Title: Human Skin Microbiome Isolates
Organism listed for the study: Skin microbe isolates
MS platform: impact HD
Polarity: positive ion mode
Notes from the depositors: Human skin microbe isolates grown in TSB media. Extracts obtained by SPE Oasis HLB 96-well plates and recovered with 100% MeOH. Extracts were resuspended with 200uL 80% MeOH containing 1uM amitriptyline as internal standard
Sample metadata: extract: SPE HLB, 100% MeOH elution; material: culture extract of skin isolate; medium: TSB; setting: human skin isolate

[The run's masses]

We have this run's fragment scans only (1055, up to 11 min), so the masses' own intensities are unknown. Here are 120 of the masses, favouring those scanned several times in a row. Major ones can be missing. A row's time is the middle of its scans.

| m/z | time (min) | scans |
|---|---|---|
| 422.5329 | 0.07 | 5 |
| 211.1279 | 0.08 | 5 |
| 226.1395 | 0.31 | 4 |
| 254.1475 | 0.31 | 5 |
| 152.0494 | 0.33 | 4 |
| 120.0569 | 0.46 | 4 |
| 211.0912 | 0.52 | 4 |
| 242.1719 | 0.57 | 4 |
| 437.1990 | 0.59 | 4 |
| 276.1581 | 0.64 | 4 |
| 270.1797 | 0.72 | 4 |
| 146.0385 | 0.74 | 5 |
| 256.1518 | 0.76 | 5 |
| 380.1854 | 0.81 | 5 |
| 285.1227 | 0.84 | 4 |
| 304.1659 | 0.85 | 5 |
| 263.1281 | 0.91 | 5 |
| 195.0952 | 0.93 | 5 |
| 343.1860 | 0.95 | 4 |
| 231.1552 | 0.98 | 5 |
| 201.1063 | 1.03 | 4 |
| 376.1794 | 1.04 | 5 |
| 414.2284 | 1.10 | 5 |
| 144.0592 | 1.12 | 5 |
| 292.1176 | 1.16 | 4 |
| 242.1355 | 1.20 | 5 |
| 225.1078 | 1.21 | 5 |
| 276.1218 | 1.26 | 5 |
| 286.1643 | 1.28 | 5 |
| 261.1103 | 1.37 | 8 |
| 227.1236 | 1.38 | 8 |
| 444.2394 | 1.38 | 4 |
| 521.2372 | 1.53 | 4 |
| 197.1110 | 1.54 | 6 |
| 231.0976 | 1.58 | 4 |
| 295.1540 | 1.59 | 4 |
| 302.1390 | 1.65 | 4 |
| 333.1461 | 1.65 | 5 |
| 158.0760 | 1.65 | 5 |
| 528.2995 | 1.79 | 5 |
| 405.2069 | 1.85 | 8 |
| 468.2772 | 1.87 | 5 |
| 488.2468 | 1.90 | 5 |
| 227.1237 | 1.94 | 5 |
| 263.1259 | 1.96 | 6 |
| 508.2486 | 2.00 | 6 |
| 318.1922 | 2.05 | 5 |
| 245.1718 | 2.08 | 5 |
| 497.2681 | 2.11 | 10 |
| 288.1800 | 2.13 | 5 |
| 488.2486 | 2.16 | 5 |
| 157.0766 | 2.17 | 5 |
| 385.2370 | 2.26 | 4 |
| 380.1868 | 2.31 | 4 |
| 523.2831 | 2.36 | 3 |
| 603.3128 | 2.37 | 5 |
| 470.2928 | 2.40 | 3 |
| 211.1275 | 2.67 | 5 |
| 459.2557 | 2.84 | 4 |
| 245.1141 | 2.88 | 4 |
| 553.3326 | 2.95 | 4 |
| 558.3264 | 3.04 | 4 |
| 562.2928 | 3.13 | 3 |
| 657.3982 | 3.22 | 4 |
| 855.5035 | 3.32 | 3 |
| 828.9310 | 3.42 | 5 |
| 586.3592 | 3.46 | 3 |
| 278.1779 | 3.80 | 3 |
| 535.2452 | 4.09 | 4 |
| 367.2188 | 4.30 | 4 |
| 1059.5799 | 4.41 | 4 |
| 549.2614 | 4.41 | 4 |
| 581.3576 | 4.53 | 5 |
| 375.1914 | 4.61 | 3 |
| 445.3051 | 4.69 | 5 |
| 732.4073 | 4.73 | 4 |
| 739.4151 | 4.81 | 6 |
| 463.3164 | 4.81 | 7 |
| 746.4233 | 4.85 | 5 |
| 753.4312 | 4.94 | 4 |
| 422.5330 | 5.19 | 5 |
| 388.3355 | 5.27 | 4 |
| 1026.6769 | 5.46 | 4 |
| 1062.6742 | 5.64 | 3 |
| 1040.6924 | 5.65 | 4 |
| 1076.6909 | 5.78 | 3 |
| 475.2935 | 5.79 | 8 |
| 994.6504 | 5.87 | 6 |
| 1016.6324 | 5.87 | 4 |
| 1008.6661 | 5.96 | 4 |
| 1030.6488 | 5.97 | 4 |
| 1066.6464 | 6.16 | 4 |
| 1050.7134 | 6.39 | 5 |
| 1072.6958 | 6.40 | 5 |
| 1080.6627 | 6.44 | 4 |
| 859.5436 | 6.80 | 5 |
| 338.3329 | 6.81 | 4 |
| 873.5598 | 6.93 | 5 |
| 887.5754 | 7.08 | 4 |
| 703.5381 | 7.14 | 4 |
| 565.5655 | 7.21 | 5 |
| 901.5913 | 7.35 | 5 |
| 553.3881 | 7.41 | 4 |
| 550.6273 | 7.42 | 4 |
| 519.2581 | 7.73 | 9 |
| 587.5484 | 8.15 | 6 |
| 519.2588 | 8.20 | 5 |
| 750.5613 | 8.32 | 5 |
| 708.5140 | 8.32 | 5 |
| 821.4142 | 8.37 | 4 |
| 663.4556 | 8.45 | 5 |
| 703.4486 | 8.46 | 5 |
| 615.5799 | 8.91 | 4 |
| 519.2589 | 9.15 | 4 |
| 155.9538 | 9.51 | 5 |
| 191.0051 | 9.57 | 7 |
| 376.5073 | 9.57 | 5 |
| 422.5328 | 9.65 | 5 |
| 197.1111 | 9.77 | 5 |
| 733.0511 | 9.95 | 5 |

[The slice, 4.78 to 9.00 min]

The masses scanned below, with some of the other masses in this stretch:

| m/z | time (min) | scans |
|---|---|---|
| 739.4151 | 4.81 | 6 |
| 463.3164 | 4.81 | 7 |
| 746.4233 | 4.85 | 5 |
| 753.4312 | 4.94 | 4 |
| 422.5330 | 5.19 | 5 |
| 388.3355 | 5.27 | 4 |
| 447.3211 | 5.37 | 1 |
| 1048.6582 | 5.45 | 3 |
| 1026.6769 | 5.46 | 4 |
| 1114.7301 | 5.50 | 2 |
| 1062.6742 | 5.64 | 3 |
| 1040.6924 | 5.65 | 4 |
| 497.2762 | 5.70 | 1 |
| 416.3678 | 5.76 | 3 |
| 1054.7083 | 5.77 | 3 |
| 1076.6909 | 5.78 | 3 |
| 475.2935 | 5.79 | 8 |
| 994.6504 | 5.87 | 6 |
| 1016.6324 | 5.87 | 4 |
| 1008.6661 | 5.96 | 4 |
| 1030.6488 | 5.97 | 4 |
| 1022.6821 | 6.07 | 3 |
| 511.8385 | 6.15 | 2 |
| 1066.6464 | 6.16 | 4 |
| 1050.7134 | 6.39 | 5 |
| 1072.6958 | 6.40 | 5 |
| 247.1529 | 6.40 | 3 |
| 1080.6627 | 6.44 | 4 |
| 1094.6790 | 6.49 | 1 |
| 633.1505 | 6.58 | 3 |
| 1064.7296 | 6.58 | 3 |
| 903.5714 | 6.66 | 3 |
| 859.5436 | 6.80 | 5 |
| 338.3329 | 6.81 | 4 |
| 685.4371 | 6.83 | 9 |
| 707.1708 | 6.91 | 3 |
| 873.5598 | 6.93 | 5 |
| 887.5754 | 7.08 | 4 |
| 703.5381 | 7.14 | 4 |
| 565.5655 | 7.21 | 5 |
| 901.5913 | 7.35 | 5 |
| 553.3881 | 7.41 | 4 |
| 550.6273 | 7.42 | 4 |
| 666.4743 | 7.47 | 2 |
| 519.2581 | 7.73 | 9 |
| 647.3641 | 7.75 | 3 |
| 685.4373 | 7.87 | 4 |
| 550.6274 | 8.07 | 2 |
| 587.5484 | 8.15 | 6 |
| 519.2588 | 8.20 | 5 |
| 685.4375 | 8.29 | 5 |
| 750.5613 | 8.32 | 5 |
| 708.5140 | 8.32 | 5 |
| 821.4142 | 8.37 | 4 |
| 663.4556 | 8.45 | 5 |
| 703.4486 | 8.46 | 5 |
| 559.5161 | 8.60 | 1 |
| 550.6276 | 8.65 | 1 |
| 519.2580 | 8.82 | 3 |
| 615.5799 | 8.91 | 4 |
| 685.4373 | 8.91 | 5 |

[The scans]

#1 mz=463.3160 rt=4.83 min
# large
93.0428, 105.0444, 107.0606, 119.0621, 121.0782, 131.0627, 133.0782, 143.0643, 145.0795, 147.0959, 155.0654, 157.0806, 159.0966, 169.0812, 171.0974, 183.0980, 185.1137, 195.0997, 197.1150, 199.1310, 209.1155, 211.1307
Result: Fragments with one fitting formula: 107.0606 C6H7N2+, 105.0444 C6H5N2+.

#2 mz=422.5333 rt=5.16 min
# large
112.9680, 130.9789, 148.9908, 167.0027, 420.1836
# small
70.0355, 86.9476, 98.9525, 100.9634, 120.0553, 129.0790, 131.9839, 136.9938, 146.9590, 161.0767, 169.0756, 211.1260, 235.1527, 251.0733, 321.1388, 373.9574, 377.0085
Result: Reads as inorganic or metal-containing ion.

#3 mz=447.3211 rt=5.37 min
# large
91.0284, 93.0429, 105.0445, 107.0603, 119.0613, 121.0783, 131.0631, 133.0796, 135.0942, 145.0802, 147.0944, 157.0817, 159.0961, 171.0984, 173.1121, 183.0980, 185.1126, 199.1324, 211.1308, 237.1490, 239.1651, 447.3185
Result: Fragments with one fitting formula: 107.0603 C6H7N2+, 105.0445 C6H5N2+.

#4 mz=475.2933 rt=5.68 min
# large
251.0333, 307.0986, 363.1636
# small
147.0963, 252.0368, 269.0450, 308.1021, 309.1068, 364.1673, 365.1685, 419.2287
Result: Tentative composition C26H35N8O+. Another ion of the same compound would help confirm this. Some main peaks are unassigned, so the spectrum may be mixed.

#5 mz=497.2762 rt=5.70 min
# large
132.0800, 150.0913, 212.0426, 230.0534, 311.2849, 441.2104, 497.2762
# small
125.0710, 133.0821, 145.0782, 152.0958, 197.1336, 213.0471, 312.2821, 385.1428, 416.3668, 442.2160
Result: Tentative composition C26H34N8NaO+. This scan alone may not settle the call.

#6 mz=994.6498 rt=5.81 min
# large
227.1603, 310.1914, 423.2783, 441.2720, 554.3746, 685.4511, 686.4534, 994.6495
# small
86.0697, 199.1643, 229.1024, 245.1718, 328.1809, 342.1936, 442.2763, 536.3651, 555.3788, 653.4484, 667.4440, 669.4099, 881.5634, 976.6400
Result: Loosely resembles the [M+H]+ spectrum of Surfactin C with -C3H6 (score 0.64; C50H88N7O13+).

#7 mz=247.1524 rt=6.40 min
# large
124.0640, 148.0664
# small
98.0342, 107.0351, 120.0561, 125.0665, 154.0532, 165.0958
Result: No annotation.

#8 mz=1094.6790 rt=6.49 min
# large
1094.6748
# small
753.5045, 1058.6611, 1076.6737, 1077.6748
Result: Tentative composition C58H92N7O13+. This scan alone may not settle the call.

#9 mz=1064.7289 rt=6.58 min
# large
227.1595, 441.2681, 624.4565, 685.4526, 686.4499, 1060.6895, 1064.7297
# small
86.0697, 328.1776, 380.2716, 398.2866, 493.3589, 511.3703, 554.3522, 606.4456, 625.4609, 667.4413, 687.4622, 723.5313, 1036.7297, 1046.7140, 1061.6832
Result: Mass differences fit H2O to 1046.7140, CO to 1036.7297.

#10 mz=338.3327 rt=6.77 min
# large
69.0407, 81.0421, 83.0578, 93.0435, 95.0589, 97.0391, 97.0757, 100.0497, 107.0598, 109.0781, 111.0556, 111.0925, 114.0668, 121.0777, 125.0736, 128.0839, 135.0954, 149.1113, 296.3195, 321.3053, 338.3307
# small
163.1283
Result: Mass differences fit NH3 to 321.3053. Fragments with one fitting formula: 111.0556 C5H7N2O+, 97.0757 C5H9N2+.

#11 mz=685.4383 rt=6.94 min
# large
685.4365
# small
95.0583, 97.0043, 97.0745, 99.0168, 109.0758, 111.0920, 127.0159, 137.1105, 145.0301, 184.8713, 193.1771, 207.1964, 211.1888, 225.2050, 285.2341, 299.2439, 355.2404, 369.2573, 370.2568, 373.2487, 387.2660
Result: Ion formula C42H63NaO4P+; adduct and structure open. Another ion of the same compound would help confirm this.

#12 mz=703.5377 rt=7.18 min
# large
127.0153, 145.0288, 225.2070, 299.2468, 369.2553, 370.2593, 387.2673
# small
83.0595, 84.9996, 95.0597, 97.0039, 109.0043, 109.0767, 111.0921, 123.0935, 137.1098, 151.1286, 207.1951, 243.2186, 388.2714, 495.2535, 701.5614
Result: Fragments with one fitting formula: 111.0921 C6H11N2+.

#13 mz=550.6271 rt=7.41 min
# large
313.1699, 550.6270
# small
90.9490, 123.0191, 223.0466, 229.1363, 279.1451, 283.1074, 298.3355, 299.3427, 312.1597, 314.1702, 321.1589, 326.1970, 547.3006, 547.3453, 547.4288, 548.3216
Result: Reads as inorganic or metal-containing ion. This scan alone may not settle the call.

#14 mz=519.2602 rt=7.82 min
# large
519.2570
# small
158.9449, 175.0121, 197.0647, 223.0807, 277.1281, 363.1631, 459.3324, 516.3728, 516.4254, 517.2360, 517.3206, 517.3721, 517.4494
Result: Tentative composition C27H34F3N4O3+. This scan alone may not settle the call.

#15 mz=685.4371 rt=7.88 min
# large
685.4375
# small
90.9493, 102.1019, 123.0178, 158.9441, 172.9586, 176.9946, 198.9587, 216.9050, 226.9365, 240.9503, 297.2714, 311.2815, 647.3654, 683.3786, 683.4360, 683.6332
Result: Ion formula C42H63NaO4P+; adduct and structure open. Another ion of the same compound would help confirm this.

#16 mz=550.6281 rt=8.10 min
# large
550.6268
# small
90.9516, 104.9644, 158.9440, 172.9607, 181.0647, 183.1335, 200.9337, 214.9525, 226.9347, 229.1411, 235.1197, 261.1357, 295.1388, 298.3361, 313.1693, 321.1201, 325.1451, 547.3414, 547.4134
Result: Reads as inorganic or metal-containing ion. This scan alone may not settle the call.

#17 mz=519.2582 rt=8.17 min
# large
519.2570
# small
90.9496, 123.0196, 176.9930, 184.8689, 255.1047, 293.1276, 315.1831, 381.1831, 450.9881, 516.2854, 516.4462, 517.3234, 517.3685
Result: Tentative composition C27H34F3N4O3+. This scan alone may not settle the call.

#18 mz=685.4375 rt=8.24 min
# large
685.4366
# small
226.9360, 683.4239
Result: Ion formula C42H63NaO4P+; adduct and structure open. Another ion of the same compound would help confirm this.

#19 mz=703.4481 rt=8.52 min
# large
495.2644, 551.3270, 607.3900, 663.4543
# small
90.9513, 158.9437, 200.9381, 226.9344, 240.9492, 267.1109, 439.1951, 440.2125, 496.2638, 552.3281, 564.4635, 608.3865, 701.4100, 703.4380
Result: Tentative composition C42H65NaO5P+.

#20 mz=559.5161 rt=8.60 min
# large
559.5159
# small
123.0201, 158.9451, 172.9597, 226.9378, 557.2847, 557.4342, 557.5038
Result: Reads as inorganic or metal-containing ion. This scan alone may not settle the call.

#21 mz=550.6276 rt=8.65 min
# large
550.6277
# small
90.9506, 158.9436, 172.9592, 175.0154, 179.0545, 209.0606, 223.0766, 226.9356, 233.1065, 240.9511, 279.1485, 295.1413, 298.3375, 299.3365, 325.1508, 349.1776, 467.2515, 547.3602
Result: Reads as inorganic or metal-containing ion. This scan alone may not settle the call.

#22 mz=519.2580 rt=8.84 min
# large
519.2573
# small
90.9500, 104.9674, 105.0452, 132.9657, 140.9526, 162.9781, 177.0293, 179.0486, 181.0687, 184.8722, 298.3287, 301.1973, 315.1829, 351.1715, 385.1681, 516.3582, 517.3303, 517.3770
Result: Tentative composition C27H34F3N4O3+. This scan alone may not settle the call.

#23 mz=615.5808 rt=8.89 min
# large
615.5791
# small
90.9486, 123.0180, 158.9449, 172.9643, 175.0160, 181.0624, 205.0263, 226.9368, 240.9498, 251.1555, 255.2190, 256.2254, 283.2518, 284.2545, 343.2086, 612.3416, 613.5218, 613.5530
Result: Reads as inorganic or metal-containing ion.

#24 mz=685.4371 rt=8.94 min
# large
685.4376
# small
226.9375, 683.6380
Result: Tentative composition C42H63NaO4P+. Another ion of the same compound would help confirm this.

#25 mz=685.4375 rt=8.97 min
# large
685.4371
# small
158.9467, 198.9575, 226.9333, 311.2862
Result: Tentative composition C42H63NaO4P+. Another ion of the same compound would help confirm this.

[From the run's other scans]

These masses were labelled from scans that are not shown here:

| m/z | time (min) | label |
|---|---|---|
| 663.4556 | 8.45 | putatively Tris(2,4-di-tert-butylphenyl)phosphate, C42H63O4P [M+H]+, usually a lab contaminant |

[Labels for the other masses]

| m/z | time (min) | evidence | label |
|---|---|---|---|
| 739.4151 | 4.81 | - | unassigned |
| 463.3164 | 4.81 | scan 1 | unassigned |
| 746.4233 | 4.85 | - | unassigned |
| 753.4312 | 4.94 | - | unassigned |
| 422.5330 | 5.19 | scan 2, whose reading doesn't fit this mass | unassigned |
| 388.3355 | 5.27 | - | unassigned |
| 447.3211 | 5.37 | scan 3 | unassigned |
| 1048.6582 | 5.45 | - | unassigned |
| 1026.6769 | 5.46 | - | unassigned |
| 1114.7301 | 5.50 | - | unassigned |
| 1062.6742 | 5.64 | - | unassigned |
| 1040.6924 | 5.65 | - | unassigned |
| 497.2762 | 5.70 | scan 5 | tentatively C26H34N8NaO+ |
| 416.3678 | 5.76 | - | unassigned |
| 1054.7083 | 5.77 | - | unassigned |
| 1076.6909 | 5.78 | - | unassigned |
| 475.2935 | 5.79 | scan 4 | tentatively C26H35N8O+ (the spectrum may be mixed) |
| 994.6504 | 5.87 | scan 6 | unassigned |
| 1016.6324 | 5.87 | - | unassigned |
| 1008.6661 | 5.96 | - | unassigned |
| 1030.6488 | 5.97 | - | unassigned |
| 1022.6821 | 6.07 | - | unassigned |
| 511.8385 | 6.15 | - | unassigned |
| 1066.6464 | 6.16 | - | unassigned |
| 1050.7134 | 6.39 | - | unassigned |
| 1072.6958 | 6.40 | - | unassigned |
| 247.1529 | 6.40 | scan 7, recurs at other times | unassigned (perhaps background, or a peak's tail) |
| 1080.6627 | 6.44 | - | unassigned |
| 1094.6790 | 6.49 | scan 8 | tentatively C58H92N7O13+ |
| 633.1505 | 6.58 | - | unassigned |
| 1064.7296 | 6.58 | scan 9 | unassigned |
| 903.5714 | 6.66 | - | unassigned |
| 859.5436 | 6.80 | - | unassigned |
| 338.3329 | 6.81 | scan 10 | unassigned |
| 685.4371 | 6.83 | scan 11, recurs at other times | probably C42H63NaO4P+ (perhaps background, or a peak's tail) |
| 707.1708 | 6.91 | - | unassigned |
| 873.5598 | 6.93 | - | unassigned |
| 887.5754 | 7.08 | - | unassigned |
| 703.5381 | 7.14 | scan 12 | unassigned |
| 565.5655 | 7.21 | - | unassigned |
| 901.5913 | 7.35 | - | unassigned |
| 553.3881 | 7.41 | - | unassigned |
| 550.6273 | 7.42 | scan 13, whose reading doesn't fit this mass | unassigned |
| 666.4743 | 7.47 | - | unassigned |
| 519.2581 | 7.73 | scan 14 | tentatively C27H34F3N4O3+ |
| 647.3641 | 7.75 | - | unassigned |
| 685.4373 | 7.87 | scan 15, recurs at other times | probably C42H63NaO4P+ (perhaps background, or a peak's tail) |
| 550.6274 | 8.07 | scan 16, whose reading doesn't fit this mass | unassigned |
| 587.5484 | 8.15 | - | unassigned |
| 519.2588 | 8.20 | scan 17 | tentatively C27H34F3N4O3+ |
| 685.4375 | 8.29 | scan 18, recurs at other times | probably C42H63NaO4P+ (perhaps background, or a peak's tail) |
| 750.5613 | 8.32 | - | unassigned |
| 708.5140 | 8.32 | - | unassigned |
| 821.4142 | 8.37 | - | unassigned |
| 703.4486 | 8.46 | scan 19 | tentatively C42H65NaO5P+ |
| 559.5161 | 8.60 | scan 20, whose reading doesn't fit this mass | unassigned |
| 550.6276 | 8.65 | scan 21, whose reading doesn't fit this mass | unassigned |
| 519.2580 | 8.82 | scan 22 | tentatively C27H34F3N4O3+ |
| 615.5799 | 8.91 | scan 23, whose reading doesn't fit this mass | unassigned |
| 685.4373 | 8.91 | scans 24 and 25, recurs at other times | tentatively C42H63NaO4P+ (perhaps background, or a peak's tail) |